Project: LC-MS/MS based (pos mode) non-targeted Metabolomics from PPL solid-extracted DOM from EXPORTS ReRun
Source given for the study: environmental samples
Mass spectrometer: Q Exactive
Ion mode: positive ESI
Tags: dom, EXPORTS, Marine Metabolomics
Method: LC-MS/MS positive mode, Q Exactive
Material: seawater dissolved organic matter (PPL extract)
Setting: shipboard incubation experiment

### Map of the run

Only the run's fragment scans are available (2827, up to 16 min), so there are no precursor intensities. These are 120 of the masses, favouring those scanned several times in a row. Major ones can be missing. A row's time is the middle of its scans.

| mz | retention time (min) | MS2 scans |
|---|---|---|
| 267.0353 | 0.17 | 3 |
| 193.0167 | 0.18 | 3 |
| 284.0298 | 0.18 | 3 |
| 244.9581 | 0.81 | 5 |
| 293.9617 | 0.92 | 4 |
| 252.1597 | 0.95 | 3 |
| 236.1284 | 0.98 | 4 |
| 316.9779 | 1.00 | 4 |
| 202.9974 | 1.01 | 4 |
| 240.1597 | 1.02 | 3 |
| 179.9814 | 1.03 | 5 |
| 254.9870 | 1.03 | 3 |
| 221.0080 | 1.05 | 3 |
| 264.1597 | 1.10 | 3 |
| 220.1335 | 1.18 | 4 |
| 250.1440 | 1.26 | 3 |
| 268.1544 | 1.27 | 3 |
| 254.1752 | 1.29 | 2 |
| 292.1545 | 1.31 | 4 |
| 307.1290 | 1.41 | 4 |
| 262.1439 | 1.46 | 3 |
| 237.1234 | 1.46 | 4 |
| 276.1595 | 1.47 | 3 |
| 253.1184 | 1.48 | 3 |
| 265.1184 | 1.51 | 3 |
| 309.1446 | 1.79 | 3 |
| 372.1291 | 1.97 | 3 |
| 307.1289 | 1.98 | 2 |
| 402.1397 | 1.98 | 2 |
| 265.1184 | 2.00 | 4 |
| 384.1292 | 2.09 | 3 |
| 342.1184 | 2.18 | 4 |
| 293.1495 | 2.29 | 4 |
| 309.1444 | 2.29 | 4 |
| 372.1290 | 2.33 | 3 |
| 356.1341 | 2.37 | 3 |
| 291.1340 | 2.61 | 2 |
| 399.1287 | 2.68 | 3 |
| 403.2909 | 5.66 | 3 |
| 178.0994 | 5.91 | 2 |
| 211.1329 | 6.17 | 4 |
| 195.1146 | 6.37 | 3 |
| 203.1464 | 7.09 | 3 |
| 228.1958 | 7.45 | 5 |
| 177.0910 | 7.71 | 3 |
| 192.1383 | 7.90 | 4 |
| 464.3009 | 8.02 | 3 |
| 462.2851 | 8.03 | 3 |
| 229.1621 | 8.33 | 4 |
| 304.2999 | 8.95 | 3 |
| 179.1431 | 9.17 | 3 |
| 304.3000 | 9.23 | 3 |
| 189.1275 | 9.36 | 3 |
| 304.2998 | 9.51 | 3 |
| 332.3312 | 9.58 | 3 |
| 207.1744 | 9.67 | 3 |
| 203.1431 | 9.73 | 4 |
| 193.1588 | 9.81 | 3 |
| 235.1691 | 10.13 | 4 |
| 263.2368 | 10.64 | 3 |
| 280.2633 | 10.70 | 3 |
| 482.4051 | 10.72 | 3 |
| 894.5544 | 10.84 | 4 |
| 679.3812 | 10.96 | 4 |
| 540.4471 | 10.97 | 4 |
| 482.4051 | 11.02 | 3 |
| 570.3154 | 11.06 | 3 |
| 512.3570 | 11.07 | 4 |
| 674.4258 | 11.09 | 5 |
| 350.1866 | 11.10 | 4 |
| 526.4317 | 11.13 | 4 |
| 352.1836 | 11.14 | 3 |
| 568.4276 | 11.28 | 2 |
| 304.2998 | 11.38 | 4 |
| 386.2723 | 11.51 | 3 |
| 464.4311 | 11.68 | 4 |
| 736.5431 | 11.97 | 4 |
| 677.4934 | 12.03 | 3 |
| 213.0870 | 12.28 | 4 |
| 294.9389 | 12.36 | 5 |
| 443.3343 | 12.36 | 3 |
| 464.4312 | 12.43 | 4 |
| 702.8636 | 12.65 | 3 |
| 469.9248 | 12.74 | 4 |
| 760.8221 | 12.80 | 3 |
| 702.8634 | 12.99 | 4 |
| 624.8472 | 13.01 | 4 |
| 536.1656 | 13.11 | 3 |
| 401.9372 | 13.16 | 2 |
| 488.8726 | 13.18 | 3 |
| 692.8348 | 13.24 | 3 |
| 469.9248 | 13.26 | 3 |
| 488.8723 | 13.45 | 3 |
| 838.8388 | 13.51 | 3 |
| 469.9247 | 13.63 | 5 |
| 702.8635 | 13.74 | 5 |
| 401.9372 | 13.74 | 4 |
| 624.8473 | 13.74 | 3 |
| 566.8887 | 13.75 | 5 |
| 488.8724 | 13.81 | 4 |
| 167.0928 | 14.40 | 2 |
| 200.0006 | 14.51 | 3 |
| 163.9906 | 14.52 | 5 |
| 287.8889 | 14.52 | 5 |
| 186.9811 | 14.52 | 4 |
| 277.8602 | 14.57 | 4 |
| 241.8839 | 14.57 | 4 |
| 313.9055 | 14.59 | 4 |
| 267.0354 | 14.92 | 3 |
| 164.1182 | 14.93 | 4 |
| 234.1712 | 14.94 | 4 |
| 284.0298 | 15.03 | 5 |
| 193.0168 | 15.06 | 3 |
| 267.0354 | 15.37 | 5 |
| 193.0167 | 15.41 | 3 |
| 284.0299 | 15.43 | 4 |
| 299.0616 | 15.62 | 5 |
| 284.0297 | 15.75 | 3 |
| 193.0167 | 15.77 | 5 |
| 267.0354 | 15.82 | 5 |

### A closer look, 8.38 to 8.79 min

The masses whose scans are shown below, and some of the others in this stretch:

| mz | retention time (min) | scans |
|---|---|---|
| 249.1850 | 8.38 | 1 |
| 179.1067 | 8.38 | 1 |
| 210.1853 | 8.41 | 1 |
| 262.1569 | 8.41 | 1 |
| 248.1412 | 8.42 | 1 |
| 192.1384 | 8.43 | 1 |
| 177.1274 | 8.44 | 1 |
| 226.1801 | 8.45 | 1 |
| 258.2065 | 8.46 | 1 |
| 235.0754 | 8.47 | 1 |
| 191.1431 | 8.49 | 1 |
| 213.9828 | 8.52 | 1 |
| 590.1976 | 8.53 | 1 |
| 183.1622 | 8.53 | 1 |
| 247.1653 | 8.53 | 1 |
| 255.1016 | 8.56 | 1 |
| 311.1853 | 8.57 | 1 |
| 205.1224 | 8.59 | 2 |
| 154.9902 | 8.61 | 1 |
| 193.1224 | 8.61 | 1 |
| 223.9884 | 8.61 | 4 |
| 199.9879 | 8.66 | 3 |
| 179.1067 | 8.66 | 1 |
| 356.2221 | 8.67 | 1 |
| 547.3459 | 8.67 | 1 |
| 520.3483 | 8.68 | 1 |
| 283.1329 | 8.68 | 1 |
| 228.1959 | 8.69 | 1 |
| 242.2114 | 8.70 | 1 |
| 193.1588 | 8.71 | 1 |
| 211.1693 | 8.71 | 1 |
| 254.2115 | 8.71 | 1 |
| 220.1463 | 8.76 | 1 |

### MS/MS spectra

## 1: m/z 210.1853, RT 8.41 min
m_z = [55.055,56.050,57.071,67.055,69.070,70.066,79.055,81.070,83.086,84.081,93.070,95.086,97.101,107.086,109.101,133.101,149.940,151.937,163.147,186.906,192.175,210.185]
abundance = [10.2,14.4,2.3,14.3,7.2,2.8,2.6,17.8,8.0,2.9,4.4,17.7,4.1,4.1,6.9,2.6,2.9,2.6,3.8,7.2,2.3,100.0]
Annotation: Composition C13H24NO+; not identified further. Confidence 0.99.
Peak formulas, by exact mass: 55.055: C4H7+ | 56.050: C3H6N+ | 57.071: C4H9+ | 67.055: C5H7+ | 69.070: C5H9+ | 70.066: C4H8N+ | 79.055: C6H7+ | 81.070: C6H9+ | 83.086: C6H11+ | 84.081: C5H10N+ | 93.070: C7H9+ | 95.086: C7H11+ | 97.101: C7H13+ | 107.086: C8H11+ | 109.101: C8H13+ | 133.101: C10H13+ | 192.175: C13H22N+ | 210.185: precursor
Chance of each structure for C13H25NO2 [M+H-H2O]+: 13-aminotridec-8-enoic acid, NCCCCC=CCCCCCCC(=O)O 0.10 | something else 0.90

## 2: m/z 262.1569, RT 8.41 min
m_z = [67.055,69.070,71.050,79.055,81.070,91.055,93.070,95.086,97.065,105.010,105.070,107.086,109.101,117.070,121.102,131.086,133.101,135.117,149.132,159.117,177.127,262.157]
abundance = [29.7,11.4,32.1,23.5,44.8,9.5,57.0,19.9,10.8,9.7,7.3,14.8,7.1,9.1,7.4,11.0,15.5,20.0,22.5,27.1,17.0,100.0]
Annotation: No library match. No formula scored well. Small ions: 159.117 C12H15+, 133.101 C10H13+, 131.086 C10H11+, 121.102 C9H13+, 117.070 C9H9+, 109.101 C8H13+, 107.086 C8H11+, 105.070 C8H9+, 97.065 C6H9O+, 95.086 C7H11+, 93.070 C7H9+, 91.055 C7H7+, 81.070 C6H9+, 79.055 C6H7+, 69.070 C5H9+. Possible markers: 91.055 (benzyl or tropylium).

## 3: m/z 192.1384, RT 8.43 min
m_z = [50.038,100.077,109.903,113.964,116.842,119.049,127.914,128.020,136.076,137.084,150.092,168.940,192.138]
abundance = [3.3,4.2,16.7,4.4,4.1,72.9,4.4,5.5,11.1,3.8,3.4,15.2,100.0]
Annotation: [M+H]+ of C12H17NO, probably DEET, CCN(CC)C(=O)c1cccc(C)c1. Confidence 0.79. Likely class: Benzene and substituted derivatives.
Peak formulas, by exact mass: 100.077: C5H10NO+ | 119.049: C8H7O+ | 136.076: C8H10NO+ | 150.092: C9H12NO+ | 192.138: precursor
Chance of each structure for C12H17NO [M+H]+: DEET, CCN(CC)C(=O)c1cccc(C)c1 0.79 | N,N-diethyl-4-methylbenzamide, CCN(CC)C(=O)c1ccc(C)cc1 0.07 | something else 0.14

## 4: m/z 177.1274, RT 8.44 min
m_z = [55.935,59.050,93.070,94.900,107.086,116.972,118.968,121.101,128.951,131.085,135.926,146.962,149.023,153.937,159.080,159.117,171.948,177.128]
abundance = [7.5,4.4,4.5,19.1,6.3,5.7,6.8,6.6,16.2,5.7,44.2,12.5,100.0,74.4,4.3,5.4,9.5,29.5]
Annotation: Ion C12H17O+, likely [M+H]+ of C12H16O; structure open. Some main peaks are unassigned, so the spectrum may be mixed.

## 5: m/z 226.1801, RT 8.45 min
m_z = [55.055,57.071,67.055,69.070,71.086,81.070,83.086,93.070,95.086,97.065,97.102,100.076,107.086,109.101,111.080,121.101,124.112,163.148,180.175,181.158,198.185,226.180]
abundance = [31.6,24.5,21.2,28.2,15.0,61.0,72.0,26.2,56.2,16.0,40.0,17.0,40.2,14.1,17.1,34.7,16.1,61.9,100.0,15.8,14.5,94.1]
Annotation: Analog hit: FA 13:1;O2 | [M+H-H2O]+ | delta -0.9840 | +HN -O. 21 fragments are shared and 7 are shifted. That gives C13H24NO2+. Likely change: O replaced by NH (such as acid to amide). The scaffold is a hypothesis.
Peak formulas, by exact mass: 55.055: C4H7+ | 57.071: C4H9+ | 67.055: C5H7+ | 69.070: C5H9+ | 71.086: C5H11+ | 81.070: C6H9+ | 83.086: C6H11+ | 93.070: C7H9+ | 95.086: C7H11+ | 97.065: C6H9O+ | 97.102: C7H13+ | 100.076: C5H10NO+ | 107.086: C8H11+ | 109.101: C8H13+ | 111.080: C7H11O+ | 121.101: C9H13+ | 124.112: C8H14N+ | 163.148: C12H19+ | 180.175: C12H22N+ | 226.180: precursor

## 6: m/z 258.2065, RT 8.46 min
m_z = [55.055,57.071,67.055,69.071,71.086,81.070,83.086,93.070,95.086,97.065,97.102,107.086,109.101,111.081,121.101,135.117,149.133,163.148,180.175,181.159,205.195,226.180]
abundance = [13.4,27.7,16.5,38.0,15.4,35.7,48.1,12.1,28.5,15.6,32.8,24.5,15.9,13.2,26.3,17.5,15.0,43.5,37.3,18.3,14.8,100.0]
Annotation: Ion C14H28NO3+, likely [M+H]+ of C14H27NO3; structure open. Confidence 0.95.
Peak formulas, by exact mass: 55.055: C4H7+ | 57.071: C4H9+ | 67.055: C5H7+ | 69.071: C5H9+ | 71.086: C5H11+ | 81.070: C6H9+ | 83.086: C6H11+ | 93.070: C7H9+ | 95.086: C7H11+ | 97.065: C6H9O+ | 97.102: C7H13+ | 107.086: C8H11+ | 109.101: C8H13+ | 111.081: C7H11O+ | 121.101: C9H13+ | 135.117: C10H15+ | 149.133: C11H17+ | 163.148: C12H19+ | 180.175: C12H22N+ | 181.159: C12H21O+ | 226.180: C13H24NO2+

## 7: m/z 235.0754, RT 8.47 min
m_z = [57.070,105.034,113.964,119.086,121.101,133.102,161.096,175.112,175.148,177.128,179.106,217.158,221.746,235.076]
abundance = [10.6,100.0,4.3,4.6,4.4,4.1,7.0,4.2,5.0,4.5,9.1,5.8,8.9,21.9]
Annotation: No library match. Formula candidates: C16H11O2+ 0.42. Small ions: 57.070 C4H9+.

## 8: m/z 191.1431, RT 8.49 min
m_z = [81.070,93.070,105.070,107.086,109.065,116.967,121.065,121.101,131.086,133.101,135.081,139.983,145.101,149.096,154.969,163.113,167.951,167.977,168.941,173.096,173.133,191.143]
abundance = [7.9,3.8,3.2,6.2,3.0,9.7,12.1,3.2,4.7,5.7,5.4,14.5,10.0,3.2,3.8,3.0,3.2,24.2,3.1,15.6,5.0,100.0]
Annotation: Composition C13H19O+; not identified further. Confidence 0.98.
Peak formulas, by exact mass: 81.070: C6H9+ | 93.070: C7H9+ | 105.070: C8H9+ | 107.086: C8H11+ | 109.065: C7H9O+ | 121.065: C8H9O+ | 121.101: C9H13+ | 131.086: C10H11+ | 133.101: C10H13+ | 135.081: C9H11O+ | 145.101: C11H13+ | 149.096: C10H13O+ | 173.133: C13H17+ | 191.143: precursor

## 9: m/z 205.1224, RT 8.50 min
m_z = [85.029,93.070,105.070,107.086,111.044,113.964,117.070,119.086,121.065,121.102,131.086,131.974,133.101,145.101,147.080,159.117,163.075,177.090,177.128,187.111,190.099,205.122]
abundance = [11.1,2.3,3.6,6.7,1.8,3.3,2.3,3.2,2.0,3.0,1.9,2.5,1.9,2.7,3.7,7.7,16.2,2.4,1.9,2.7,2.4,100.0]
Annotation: Composition C13H17O2+; not identified further. Confidence 1.00.
Peak formulas, by exact mass: 85.029: C4H5O2+ | 93.070: C7H9+ | 105.070: C8H9+ | 107.086: C8H11+ | 111.044: C6H7O2+ | 117.070: C9H9+ | 119.086: C9H11+ | 121.065: C8H9O+ | 121.102: C9H13+ | 131.086: C10H11+ | 133.101: C10H13+ | 145.101: C11H13+ | 147.080: C10H11O+ | 159.117: C12H15+ | 163.075: C10H11O2+ | 177.090: C11H13O2+ | 177.128: C12H17O+ | 187.111: C13H15O+ | 190.099: C12H14O2+• | 205.122: precursor

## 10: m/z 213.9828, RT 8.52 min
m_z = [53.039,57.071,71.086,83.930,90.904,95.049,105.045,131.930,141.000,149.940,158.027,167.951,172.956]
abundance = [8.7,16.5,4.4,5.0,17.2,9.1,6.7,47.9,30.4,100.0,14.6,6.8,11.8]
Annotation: Likely inorganic or metal-containing ion. This scan alone may not settle the call. Confidence 0.78.

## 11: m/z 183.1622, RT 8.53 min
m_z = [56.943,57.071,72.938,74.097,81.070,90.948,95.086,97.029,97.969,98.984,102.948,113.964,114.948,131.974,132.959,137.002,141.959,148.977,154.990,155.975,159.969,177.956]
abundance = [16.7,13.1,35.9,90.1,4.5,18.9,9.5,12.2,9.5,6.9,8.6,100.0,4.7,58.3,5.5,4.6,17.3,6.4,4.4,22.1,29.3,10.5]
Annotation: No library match. No formula scored well. Small ions: 74.097 C4H12N+.

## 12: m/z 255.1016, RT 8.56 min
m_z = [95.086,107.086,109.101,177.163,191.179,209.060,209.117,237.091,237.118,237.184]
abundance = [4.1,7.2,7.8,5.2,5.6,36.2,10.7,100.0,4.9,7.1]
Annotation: Ion C16H15O3+, likely [M+H]+ of C16H14O3; structure open. Confidence 0.92.
Peak formulas, by exact mass: 107.086: C8H11+ | 209.060: C14H9O2+ | 237.091: C16H13O2+

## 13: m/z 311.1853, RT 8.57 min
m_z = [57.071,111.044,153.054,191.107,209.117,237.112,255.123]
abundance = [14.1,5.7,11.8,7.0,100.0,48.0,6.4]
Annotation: Ion C17H27O5+, likely [M+H]+ of C17H26O5; structure open. This scan alone may not settle the call. Confidence 0.84.
Peak formulas, by exact mass: 57.071: C4H9+ | 111.044: C6H7O2+ | 153.054: C8H9O3+ | 191.107: C12H15O2+ | 209.117: C12H17O3+ | 237.112: C13H17O4+ | 255.123: C13H19O5+

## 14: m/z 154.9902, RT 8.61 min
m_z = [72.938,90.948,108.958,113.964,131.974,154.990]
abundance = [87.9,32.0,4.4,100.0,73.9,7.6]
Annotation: Likely inorganic or metal-containing ion. Confidence 0.80.

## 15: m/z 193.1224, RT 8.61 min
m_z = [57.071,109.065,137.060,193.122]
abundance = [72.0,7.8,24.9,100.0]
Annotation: Ion C12H17O2+, likely [M+H]+ of C12H16O2; structure open. Confidence 0.96.
Peak formulas, by exact mass: 57.071: C4H9+ | 109.065: C7H9O+ | 137.060: C8H9O2+ | 193.122: precursor
Chance of each structure for C12H16O2 [M+H]+: 3-tert-butyl-4-methoxybenzaldehyde, COc1ccc(C=O)cc1C(C)(C)C 0.10 | 5-tert-butyl-2-methoxybenzaldehyde, COc1ccc(C(C)(C)C)cc1C=O 0.05 | something else 0.85

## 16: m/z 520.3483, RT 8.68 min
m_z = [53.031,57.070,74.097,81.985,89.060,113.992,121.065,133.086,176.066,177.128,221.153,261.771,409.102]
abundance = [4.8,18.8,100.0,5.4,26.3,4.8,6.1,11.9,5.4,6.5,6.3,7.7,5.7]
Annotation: Ion formula probably C26H50NO9+. Confidence 0.81.
Peak formulas, by exact mass: 57.070: C4H9+ | 89.060: C4H9O2+ | 121.065: C8H9O+ | 133.086: C6H13O3+ | 177.128: C12H17O+

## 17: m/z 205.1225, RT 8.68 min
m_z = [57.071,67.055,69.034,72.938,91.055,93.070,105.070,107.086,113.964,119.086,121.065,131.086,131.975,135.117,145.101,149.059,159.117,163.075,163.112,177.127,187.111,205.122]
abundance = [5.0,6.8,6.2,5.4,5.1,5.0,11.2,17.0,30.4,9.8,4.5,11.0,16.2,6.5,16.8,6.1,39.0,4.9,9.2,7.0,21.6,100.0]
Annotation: Composition C13H17O2+; not identified further. Confidence 1.00.
Peak formulas, by exact mass: 57.071: C4H9+ | 67.055: C5H7+ | 69.034: C4H5O+ | 91.055: C7H7+ | 93.070: C7H9+ | 105.070: C8H9+ | 107.086: C8H11+ | 119.086: C9H11+ | 121.065: C8H9O+ | 131.086: C10H11+ | 135.117: C10H15+ | 145.101: C11H13+ | 159.117: C12H15+ | 163.075: C10H11O2+ | 163.112: C11H15O+ | 177.127: C12H17O+ | 205.122: precursor

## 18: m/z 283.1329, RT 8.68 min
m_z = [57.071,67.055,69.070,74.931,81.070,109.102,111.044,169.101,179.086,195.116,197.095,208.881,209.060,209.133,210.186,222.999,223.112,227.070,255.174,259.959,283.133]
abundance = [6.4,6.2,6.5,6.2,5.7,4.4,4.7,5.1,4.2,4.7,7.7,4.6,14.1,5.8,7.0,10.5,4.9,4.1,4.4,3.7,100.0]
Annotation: Ion formula probably C18H19O3+. Confidence 0.75.
Peak formulas, by exact mass: 57.071: C4H9+ | 67.055: C5H7+ | 69.070: C5H9+ | 81.070: C6H9+ | 109.102: C8H13+ | 111.044: C6H7O2+ | 169.101: C13H13+ | 179.086: C14H11+ | 209.060: C14H9O2+ | 209.133: C16H17+ | 223.112: C16H15O+ | 227.070: C14H11O3+ | 283.133: precursor

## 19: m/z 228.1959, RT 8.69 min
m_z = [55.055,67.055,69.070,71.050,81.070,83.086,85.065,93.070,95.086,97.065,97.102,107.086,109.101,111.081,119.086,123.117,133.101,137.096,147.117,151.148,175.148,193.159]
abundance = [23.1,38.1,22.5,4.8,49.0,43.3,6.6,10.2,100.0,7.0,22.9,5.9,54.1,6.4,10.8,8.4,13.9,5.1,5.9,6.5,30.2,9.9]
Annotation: Composition C13H26NO2+; not identified further. Confidence 1.00.
Peak formulas, by exact mass: 55.055: C4H7+ | 67.055: C5H7+ | 69.070: C5H9+ | 71.050: C4H7O+ | 81.070: C6H9+ | 83.086: C6H11+ | 85.065: C5H9O+ | 93.070: C7H9+ | 95.086: C7H11+ | 97.065: C6H9O+ | 97.102: C7H13+ | 107.086: C8H11+ | 109.101: C8H13+ | 111.081: C7H11O+ | 119.086: C9H11+ | 123.117: C9H15+ | 133.101: C10H13+ | 147.117: C11H15+ | 151.148: C11H19+ | 175.148: C13H19+ | 193.159: C13H21O+

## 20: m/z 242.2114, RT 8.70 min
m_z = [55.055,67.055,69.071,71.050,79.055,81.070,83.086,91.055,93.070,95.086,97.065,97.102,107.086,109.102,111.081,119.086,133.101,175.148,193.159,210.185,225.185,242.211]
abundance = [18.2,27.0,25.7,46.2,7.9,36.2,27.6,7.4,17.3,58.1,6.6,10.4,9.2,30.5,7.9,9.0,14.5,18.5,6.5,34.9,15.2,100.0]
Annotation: Composition C14H28NO2+; not identified further. Confidence 1.00.
Peak formulas, by exact mass: 55.055: C4H7+ | 67.055: C5H7+ | 69.071: C5H9+ | 71.050: C4H7O+ | 79.055: C6H7+ | 81.070: C6H9+ | 83.086: C6H11+ | 91.055: C7H7+ | 93.070: C7H9+ | 95.086: C7H11+ | 97.065: C6H9O+ | 97.102: C7H13+ | 107.086: C8H11+ | 109.102: C8H13+ | 111.081: C7H11O+ | 119.086: C9H11+ | 133.101: C10H13+ | 175.148: C13H19+ | 193.159: C13H21O+ | 210.185: C13H24NO+ | 225.185: C14H25O2+ | 242.211: precursor

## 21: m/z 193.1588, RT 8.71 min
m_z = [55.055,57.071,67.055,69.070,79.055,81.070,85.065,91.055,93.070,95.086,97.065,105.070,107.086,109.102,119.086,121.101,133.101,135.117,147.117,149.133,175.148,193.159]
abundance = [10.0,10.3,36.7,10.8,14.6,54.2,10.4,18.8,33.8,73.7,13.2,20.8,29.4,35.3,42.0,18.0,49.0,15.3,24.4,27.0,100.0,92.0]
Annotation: Level 3: related to the [M+H-2H2O]+ ion of 12-Hydroxy lauric acid, O=C(O)CCCCCCCCCCCO, with +C (+12.0000 Da). (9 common, 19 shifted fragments) Ion formula C13H21O+.
Peak formulas, by exact mass: 55.055: C4H7+ | 57.071: C4H9+ | 67.055: C5H7+ | 69.070: C5H9+ | 79.055: C6H7+ | 81.070: C6H9+ | 85.065: C5H9O+ | 91.055: C7H7+ | 93.070: C7H9+ | 95.086: C7H11+ | 97.065: C6H9O+ | 105.070: C8H9+ | 107.086: C8H11+ | 109.102: C8H13+ | 119.086: C9H11+ | 121.101: C9H13+ | 133.101: C10H13+ | 135.117: C10H15+ | 147.117: C11H15+ | 149.133: C11H17+ | 175.148: C13H19+ | 193.159: precursor

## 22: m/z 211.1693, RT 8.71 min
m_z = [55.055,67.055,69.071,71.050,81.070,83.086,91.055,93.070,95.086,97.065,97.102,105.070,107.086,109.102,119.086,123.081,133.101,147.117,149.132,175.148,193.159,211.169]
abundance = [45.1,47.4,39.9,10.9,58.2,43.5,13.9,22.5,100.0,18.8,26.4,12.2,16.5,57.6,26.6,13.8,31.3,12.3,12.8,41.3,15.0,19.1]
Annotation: Probably FA 13:1;O, C13H24O3, as [M+H-H2O]+. Confidence 0.74.
Peak formulas, by exact mass: 55.055: C4H7+ | 67.055: C5H7+ | 69.071: C5H9+ | 71.050: C4H7O+ | 81.070: C6H9+ | 83.086: C6H11+ | 91.055: C7H7+ | 93.070: C7H9+ | 95.086: C7H11+ | 97.065: C6H9O+ | 97.102: C7H13+ | 105.070: C8H9+ | 107.086: C8H11+ | 109.102: C8H13+ | 123.081: C8H11O+ | 133.101: C10H13+ | 147.117: C11H15+ | 149.132: C11H17+ | 175.148: C13H19+ | 193.159: C13H21O+ | 211.169: precursor

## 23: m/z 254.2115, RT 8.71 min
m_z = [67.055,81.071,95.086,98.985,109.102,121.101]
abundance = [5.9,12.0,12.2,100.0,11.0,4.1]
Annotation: Composition C15H28NO2+; not identified further. Some main peaks are unassigned, so the spectrum may be mixed.

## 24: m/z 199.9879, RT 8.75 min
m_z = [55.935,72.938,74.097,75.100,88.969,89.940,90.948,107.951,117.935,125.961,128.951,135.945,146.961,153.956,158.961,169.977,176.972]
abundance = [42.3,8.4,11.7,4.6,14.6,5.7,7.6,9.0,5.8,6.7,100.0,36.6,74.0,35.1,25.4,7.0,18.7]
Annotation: Likely inorganic or metal-containing ion. Confidence 0.80.

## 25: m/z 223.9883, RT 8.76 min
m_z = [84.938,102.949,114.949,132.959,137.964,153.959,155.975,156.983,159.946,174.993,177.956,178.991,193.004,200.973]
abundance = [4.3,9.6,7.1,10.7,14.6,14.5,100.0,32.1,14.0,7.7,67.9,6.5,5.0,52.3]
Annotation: Likely inorganic or metal-containing ion. Confidence 0.80.

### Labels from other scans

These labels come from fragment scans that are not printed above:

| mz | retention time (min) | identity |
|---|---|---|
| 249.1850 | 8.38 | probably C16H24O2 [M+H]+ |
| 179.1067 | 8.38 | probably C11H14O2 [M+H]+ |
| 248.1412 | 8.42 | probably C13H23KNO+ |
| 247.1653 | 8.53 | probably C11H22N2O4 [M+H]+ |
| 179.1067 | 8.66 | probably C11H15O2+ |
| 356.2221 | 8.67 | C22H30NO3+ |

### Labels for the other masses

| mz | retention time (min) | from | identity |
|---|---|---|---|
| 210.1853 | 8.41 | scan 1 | C13H24NO+ |
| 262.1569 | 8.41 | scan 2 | unlabelled |
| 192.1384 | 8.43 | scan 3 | likely DEET, C12H17NO [M+H]+ |
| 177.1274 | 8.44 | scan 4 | probably C12H16O [M+H]+ (the spectrum may be mixed) |
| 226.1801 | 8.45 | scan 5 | C13H24NO2+ |
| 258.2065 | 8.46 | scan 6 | probably C14H27NO3 [M+H]+ |
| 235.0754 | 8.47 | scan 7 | unlabelled |
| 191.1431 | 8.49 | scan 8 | C13H19O+ |
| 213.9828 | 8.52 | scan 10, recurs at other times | probably an inorganic or metal-containing ion (perhaps background, or a peak's tail) |
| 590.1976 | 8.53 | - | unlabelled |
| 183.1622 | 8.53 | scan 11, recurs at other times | unlabelled (perhaps background, or a peak's tail) |
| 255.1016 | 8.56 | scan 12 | probably C16H14O3 [M+H]+ |
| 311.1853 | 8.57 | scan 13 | probably C17H26O5 [M+H]+ |
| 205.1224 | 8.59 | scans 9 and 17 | C13H17O2+ |
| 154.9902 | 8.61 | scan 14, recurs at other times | probably an inorganic or metal-containing ion (perhaps background, or a peak's tail) |
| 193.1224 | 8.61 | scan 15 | probably C12H16O2 [M+H]+ |
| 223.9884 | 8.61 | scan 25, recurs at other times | probably an inorganic or metal-containing ion (perhaps background, or a peak's tail) |
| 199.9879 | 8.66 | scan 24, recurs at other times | probably an inorganic or metal-containing ion (perhaps background, or a peak's tail) |
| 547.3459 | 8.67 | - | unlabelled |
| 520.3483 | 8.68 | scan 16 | tentatively C26H50NO9+ |
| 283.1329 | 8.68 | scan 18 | tentatively C18H19O3+ |
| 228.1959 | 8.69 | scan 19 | C13H26NO2+ |
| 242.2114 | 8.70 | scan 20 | C14H28NO2+ |
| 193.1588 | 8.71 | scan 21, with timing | probably [M+H-2H2O]+ of the molecule that gives 211.1693 (likely FA 13:1;O) |
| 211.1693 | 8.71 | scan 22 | likely FA 13:1;O, C13H24O3 [M+H-H2O]+ |
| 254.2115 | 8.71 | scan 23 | probably C15H28NO2+ (the spectrum may be mixed) |
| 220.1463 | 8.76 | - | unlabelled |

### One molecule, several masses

- At 8.71 min, 2 masses probably come from one molecule, likely FA 13:1;O (C13H24O3): 211.1693 [M+H-H2O]+ and 193.1588 [M+H-2H2O]+.